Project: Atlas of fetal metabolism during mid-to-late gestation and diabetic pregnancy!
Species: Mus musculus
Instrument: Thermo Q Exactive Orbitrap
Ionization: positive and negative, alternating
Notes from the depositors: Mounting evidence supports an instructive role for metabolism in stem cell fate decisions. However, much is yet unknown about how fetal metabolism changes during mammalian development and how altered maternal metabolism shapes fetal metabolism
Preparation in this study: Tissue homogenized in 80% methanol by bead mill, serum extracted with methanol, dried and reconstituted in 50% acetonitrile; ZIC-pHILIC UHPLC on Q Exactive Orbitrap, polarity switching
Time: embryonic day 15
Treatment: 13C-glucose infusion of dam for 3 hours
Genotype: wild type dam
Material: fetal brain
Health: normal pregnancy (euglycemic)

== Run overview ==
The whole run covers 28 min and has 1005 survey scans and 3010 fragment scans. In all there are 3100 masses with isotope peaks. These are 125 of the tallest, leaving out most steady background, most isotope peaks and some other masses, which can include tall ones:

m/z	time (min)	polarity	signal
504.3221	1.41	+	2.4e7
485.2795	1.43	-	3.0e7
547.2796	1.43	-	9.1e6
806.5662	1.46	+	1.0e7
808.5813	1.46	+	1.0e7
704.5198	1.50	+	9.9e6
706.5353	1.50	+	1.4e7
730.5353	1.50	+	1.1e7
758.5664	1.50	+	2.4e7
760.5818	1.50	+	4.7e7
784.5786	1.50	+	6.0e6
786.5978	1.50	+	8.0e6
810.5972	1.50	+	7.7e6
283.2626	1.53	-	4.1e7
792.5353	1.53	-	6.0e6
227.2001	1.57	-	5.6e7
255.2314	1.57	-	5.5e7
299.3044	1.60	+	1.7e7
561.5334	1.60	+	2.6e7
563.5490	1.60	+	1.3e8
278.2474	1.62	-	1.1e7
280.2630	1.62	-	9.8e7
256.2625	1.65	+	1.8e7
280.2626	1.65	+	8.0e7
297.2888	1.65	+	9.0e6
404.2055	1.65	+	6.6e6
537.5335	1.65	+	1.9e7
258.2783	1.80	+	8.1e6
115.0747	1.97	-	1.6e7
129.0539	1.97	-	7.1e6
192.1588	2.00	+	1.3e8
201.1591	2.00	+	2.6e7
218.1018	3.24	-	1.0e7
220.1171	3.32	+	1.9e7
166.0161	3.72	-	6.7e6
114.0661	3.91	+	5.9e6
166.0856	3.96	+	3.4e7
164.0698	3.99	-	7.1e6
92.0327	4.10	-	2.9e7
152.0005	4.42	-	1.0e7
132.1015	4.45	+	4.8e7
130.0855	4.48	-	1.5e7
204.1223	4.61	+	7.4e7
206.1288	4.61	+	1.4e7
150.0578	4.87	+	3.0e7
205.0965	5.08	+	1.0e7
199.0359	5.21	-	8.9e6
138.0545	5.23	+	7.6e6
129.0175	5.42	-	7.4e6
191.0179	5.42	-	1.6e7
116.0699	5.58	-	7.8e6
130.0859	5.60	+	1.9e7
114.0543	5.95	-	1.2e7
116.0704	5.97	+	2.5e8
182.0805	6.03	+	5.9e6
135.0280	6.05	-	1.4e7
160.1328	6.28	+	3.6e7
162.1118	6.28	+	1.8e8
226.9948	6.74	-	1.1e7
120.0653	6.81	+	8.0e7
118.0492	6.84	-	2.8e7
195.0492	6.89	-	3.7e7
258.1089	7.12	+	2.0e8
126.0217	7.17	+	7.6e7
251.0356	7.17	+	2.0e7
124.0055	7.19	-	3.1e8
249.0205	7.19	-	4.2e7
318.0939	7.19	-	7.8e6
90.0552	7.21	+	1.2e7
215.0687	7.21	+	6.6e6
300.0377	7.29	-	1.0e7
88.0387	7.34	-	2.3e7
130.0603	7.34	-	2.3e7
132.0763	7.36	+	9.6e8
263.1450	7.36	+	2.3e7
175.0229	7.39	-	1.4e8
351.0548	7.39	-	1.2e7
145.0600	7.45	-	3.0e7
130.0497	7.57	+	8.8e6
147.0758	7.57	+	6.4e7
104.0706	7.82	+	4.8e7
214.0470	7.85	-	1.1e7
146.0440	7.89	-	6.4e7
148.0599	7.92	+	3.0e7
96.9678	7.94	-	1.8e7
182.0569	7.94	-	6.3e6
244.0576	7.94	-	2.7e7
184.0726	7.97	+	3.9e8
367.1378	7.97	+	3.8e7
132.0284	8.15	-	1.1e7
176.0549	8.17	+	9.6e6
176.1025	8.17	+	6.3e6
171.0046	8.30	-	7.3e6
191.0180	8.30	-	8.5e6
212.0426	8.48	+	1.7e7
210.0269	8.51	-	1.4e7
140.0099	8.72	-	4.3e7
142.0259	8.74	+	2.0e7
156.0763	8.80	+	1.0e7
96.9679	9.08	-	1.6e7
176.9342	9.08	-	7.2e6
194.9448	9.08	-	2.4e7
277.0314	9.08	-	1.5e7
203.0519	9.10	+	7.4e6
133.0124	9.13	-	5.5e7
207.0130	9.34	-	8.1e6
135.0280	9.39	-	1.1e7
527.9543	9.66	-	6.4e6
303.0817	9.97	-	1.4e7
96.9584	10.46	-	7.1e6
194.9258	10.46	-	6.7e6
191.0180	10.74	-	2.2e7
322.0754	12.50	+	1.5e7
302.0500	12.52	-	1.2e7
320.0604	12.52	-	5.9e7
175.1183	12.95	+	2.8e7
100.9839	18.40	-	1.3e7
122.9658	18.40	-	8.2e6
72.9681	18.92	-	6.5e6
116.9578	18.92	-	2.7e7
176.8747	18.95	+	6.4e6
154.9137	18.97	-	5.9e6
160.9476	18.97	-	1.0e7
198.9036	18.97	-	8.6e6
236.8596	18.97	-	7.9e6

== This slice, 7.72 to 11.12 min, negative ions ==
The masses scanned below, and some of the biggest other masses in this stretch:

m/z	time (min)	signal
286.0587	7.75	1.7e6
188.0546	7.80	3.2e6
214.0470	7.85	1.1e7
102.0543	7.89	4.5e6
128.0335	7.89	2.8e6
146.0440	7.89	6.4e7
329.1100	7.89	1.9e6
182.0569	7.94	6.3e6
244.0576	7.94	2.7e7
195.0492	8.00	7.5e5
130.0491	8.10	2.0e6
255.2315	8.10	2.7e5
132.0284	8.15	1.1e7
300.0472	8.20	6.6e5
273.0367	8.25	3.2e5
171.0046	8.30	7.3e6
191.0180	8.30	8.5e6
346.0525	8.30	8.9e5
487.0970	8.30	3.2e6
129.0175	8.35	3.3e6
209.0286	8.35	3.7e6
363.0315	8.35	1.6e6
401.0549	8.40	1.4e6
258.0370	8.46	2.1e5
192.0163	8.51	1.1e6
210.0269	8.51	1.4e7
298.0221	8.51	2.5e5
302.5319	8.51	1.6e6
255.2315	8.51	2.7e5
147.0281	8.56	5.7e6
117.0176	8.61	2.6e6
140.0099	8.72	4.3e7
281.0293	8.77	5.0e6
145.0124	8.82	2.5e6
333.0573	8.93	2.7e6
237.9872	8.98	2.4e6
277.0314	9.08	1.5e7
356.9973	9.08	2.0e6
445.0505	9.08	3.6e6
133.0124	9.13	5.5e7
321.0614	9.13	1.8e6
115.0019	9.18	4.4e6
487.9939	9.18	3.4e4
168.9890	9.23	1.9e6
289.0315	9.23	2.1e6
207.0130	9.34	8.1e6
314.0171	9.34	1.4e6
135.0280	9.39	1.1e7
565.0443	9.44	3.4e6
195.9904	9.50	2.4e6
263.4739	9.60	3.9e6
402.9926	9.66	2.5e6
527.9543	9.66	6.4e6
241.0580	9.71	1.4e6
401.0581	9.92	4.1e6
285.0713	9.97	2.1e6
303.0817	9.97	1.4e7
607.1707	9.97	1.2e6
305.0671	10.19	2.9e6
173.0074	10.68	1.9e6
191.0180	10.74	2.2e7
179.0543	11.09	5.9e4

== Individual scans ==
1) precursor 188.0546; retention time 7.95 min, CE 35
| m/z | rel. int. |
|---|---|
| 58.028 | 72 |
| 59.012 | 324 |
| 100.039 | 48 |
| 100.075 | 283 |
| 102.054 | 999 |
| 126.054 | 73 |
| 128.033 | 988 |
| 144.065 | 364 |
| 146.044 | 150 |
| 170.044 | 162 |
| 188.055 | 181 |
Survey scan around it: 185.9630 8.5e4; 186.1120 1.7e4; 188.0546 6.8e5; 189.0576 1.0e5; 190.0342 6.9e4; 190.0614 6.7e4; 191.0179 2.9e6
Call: Composition C7H10NO5-; not identified further. This scan alone may not settle the call. Some main peaks are unassigned, so the spectrum may be mixed.

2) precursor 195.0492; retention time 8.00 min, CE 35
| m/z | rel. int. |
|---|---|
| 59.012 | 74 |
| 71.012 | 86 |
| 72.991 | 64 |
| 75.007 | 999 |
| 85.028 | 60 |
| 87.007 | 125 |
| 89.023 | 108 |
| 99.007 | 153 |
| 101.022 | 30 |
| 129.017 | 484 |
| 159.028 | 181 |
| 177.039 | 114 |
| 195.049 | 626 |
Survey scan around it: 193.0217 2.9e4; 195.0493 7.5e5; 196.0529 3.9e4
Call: Best ion formula, uncertain: C6H11O7-. This scan alone may not settle the call. Some main peaks are unassigned, so the spectrum may be mixed.

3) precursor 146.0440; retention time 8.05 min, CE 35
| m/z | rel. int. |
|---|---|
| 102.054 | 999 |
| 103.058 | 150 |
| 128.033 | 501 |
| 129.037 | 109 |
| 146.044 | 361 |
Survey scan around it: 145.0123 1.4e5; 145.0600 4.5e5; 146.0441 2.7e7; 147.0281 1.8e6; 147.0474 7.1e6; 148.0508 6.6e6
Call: Mass differences fit H2O to 128.033, CO2 to 102.054.

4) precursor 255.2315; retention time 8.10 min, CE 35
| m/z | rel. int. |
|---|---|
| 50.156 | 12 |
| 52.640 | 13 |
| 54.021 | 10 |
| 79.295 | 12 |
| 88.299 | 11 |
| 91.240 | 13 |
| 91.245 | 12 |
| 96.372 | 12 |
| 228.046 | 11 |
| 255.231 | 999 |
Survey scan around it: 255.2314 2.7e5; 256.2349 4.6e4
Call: Best ion formula, uncertain: C16H31O2-. This scan alone may not settle the call.

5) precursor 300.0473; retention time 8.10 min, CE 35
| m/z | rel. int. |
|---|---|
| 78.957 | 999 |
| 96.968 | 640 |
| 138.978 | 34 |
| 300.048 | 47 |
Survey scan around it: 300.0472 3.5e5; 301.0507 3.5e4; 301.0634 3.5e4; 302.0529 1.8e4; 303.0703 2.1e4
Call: Composition C8H15NO9P-; not identified further. This scan alone may not settle the call. Some main peaks are unassigned, so the spectrum may be mixed.

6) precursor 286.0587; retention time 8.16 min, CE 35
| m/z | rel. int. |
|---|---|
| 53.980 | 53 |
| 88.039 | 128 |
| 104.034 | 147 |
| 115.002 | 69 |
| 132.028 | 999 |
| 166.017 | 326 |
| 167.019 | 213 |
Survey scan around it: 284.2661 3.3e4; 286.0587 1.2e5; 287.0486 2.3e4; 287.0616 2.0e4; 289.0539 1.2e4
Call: Best ion formula, uncertain: C8H16NO8S-. This scan alone may not settle the call.

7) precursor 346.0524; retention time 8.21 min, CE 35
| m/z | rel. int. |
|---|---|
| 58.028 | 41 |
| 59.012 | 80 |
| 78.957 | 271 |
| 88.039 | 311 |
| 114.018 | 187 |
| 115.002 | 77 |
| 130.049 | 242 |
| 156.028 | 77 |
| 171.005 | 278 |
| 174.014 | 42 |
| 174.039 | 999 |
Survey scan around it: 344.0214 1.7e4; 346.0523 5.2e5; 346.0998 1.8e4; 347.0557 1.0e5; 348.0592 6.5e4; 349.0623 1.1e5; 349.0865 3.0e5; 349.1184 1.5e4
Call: Composition C10H13N5O7P-; not identified further. This scan alone may not settle the call. Estimated probability 0.91.

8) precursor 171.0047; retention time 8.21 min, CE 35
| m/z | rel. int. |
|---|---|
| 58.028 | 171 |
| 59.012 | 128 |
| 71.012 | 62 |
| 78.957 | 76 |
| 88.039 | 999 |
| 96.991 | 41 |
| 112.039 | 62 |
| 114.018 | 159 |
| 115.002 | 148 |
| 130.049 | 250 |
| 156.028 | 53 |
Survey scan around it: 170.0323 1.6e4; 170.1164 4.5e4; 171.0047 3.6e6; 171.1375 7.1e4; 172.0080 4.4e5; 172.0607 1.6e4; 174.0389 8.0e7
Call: Composition C3H8O6P-; not identified further. This scan alone may not settle the call.

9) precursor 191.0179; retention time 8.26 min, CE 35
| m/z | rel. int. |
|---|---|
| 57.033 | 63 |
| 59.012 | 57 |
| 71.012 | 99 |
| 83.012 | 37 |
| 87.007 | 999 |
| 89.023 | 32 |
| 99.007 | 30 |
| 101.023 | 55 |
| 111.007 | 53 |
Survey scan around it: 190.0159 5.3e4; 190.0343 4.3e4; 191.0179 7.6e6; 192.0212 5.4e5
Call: C6H7O7-; most likely C6H8O7 as [M-H]-. No structure assigned. Some main peaks are unassigned, so the spectrum may be mixed.

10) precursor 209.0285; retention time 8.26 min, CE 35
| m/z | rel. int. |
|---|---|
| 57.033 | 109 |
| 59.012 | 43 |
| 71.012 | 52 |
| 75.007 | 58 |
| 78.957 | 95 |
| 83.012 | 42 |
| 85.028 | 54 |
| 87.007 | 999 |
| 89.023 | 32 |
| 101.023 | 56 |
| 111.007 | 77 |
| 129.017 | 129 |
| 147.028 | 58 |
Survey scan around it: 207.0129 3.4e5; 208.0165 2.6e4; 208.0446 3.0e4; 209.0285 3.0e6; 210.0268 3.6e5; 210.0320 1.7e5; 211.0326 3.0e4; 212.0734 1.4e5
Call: Best ion formula, uncertain: C6H9O8-. This ion alone may not settle the call. Some main peaks are unassigned, so the spectrum may be mixed.

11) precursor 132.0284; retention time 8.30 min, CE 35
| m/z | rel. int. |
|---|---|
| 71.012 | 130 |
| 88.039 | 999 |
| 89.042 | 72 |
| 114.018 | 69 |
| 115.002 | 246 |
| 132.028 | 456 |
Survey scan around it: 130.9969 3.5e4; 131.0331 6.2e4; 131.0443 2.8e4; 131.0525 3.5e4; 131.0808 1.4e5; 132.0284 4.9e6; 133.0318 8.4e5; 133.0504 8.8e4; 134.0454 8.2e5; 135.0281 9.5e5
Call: Mass differences fit NH3 to 115.002, CO2 to 88.039.

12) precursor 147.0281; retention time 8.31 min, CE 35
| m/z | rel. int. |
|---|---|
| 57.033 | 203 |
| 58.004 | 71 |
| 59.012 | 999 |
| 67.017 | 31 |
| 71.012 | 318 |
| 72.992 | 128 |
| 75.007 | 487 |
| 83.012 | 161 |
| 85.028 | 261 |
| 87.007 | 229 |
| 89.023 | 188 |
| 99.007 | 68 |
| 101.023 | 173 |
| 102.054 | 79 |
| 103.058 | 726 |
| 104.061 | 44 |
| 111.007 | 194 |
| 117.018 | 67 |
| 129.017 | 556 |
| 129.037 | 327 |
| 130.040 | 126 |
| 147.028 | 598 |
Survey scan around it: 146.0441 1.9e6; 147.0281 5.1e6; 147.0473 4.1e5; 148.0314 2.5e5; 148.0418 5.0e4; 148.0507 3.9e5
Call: Mass differences fit H2O to 129.017, 2 H2O to 111.007, CH2O2 to 101.023, C2H4O2 to 87.007.

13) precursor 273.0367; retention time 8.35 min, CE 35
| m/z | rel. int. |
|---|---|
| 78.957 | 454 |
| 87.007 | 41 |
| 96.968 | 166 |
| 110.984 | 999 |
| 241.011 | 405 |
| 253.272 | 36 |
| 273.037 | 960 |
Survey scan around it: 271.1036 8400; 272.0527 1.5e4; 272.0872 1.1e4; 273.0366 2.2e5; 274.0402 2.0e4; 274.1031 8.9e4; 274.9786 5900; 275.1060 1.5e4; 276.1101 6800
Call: C7H14O9P-; most likely C7H15O9P as [M-H]-. No structure assigned. Some main peaks are unassigned, so the spectrum may be mixed.

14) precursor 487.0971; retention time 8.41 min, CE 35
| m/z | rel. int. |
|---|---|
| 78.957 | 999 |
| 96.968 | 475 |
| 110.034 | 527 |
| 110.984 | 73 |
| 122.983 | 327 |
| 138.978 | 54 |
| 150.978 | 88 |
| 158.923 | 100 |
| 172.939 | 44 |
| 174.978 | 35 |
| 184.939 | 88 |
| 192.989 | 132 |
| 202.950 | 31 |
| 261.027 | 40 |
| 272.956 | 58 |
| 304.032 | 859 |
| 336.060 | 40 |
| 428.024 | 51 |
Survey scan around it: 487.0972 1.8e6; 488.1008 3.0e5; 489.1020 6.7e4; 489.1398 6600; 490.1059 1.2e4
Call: [M-H]-, C14H26N4O11P2, C[N+](C)(C)CCOP(=O)([O-])OP(=O)(O)OCC1OC(n2ccc(N)nc2=O)C(O)C1O, Citicoline [level 2].
Assigned peaks: m/z 428.024 C11H16N3O11P2- (C3H9N lost) | m/z 272.956 C5H7O9P2-

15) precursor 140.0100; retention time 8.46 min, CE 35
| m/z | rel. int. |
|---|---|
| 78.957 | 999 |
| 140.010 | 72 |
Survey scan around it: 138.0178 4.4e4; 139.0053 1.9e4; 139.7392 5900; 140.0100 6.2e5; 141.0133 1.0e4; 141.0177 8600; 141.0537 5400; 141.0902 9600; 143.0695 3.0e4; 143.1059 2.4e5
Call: Composition C2H7NO4P-; not identified further. This scan alone may not settle the call. Some main peaks are unassigned, so the spectrum may be mixed.

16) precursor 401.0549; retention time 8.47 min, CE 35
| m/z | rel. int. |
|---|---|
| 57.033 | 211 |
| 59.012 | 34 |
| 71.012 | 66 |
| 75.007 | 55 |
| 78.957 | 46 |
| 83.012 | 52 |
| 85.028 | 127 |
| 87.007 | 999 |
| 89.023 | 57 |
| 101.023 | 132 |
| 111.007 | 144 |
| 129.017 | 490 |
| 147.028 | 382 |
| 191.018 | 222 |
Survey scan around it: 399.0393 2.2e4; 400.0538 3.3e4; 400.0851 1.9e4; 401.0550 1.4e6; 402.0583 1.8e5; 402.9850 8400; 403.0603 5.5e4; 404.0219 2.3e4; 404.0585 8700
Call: Composition C12H17O15-; not identified further. This ion alone may not settle the call. Some main peaks are unassigned, so the spectrum may be mixed.

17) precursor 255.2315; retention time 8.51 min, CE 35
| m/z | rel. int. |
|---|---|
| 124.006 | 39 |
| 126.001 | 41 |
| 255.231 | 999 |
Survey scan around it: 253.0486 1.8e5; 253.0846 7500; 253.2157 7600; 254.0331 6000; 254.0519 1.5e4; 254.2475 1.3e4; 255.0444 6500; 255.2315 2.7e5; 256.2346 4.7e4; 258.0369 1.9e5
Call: Best ion formula, uncertain: C16H31O2-. This scan alone may not settle the call.

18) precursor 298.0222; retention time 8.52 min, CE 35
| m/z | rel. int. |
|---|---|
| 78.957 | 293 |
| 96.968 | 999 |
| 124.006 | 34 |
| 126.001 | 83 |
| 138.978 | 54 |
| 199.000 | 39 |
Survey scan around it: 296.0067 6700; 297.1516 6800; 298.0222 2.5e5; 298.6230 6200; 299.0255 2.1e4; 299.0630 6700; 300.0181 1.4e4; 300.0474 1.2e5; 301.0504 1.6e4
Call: Reads as inorganic or metal-containing ion. Estimated probability 0.80.

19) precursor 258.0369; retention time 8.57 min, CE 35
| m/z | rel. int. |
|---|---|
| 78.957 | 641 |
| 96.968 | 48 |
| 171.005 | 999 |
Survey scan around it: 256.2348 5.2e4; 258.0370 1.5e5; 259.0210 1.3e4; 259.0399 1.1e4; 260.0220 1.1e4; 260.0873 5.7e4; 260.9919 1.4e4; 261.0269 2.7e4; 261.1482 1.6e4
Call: Best ion formula, uncertain: C6H13NO8P-. This scan alone may not settle the call. Some main peaks are unassigned, so the spectrum may be mixed.

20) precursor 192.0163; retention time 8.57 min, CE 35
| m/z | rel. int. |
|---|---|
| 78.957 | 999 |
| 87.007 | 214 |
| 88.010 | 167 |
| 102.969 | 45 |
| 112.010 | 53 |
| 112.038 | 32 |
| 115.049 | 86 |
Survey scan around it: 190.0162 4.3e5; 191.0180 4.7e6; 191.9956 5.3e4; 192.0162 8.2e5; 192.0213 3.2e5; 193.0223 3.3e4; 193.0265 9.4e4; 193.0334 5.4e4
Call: Composition C4H7N3O4P-; not identified further. This ion alone may not settle the call. Some main peaks are unassigned, so the spectrum may be mixed.

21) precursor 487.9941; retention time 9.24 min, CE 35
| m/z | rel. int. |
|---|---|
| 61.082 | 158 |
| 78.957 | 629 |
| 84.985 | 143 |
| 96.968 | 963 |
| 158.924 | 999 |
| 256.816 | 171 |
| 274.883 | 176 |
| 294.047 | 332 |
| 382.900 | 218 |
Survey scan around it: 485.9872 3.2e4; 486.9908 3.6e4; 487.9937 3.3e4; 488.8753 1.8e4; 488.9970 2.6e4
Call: Reads as inorganic or metal-containing ion. Estimated probability 0.65.

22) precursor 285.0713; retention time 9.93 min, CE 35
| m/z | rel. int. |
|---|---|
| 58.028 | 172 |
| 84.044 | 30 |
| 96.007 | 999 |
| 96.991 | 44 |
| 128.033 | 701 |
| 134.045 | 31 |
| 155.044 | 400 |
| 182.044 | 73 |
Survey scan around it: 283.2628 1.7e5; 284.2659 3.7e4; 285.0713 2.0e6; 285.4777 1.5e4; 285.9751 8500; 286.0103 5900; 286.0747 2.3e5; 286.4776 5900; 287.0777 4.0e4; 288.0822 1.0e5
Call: Composition C11H13N2O7-; not identified further. Estimated probability 1.00.

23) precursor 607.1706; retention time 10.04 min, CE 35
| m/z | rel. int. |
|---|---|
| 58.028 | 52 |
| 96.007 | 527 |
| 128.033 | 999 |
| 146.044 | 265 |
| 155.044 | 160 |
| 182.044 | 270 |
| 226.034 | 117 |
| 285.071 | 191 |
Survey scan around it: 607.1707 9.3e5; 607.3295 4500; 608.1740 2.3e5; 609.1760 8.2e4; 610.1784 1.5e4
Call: Composition C22H31N4O16-; not identified further. Estimated probability 0.99.
Assigned peaks: m/z 285.071 C11H13N2O7-

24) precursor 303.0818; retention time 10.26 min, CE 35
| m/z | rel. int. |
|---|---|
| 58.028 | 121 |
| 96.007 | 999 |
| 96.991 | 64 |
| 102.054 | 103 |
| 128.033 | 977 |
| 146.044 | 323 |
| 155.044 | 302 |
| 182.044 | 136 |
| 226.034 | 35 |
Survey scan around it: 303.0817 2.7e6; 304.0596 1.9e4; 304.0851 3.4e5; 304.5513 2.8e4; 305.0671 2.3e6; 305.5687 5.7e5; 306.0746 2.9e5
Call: Level 2: spaglumic acid | C11H16N2O8 | [M-H]- | CC(=O)NC(CC(=O)O)C(=O)NC(CCC(=O)O)C(=O)O.
Assigned peaks: m/z 226.034 C9H8NO6- (C2H7NO2 lost)

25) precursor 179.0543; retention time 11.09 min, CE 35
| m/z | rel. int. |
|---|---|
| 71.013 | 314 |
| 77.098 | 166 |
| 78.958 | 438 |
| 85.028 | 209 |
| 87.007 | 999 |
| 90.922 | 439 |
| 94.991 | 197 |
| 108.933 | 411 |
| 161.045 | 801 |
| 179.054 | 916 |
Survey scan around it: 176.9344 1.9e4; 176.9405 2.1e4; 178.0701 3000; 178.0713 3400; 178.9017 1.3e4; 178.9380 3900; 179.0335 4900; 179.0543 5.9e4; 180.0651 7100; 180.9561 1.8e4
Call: Mass differences fit H2O to 161.045. Small ions: 71.013 C3H3O2-.

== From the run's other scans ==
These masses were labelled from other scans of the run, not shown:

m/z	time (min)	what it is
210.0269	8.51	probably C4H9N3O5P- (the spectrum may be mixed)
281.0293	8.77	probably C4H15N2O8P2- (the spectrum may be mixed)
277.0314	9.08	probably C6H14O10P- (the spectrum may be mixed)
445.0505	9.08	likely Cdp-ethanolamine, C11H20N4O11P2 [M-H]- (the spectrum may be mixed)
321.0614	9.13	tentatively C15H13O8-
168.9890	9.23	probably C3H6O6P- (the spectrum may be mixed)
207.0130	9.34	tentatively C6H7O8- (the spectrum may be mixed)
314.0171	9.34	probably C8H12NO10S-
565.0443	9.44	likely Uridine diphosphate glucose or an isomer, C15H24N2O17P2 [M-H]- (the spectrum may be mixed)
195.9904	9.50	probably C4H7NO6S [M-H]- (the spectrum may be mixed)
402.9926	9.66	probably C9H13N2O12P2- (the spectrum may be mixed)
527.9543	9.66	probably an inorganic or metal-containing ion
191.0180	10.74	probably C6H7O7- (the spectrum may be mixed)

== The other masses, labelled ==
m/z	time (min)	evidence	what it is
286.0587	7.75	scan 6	tentatively C8H16NO8S-
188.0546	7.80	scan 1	probably C7H10NO5- (the spectrum may be mixed)
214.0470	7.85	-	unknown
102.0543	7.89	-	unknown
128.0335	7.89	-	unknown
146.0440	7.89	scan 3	unknown
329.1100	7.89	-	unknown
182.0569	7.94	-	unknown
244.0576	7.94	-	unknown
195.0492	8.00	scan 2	tentatively C6H11O7- (the spectrum may be mixed)
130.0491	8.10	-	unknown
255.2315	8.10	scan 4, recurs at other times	tentatively C16H31O2- (perhaps background, or a peak's tail)
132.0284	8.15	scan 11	unknown
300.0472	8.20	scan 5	probably C8H15NO9P- (the spectrum may be mixed)
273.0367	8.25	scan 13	probably C7H15O9P [M-H]- (the spectrum may be mixed)
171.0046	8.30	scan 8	probably C3H8O6P-
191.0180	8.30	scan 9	probably C6H8O7 [M-H]- (the spectrum may be mixed)
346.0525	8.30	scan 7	probably C10H13N5O7P-
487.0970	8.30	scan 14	putatively Citicoline, C14H26N4O11P2 [M-H]-
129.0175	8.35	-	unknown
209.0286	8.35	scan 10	tentatively C6H9O8- (the spectrum may be mixed)
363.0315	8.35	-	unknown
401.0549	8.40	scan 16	probably C12H17O15- (the spectrum may be mixed)
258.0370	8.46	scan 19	tentatively C6H13NO8P- (the spectrum may be mixed)
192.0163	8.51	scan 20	probably C4H7N3O4P- (the spectrum may be mixed)
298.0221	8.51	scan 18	probably an inorganic or metal-containing ion
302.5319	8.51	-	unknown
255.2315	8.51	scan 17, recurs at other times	tentatively C16H31O2- (perhaps background, or a peak's tail)
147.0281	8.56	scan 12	unknown
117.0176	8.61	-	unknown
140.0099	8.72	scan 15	probably C2H7NO4P- (the spectrum may be mixed)
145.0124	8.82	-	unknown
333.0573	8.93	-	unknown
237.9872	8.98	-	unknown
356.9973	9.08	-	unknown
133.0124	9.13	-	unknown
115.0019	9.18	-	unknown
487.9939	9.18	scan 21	probably an inorganic or metal-containing ion
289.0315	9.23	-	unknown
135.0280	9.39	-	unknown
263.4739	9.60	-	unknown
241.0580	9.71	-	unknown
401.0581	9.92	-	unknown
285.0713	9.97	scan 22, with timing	probably [M-H-H2O]- of the molecule that gives 303.0817 (putatively spaglumic acid)
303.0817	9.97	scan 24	putatively spaglumic acid, C11H16N2O8 [M-H]-
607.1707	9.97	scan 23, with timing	probably [2M-H]- of the molecule that gives 303.0817 (putatively spaglumic acid)
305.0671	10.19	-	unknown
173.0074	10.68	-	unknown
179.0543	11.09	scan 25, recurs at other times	unknown (perhaps background, or a peak's tail)

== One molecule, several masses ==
- At 9.97 min, 3 masses probably come from one molecule, putatively spaglumic acid (C11H16N2O8): 303.0817 [M-H]-, 285.0713 [M-H-H2O]- and 607.1707 [2M-H]-.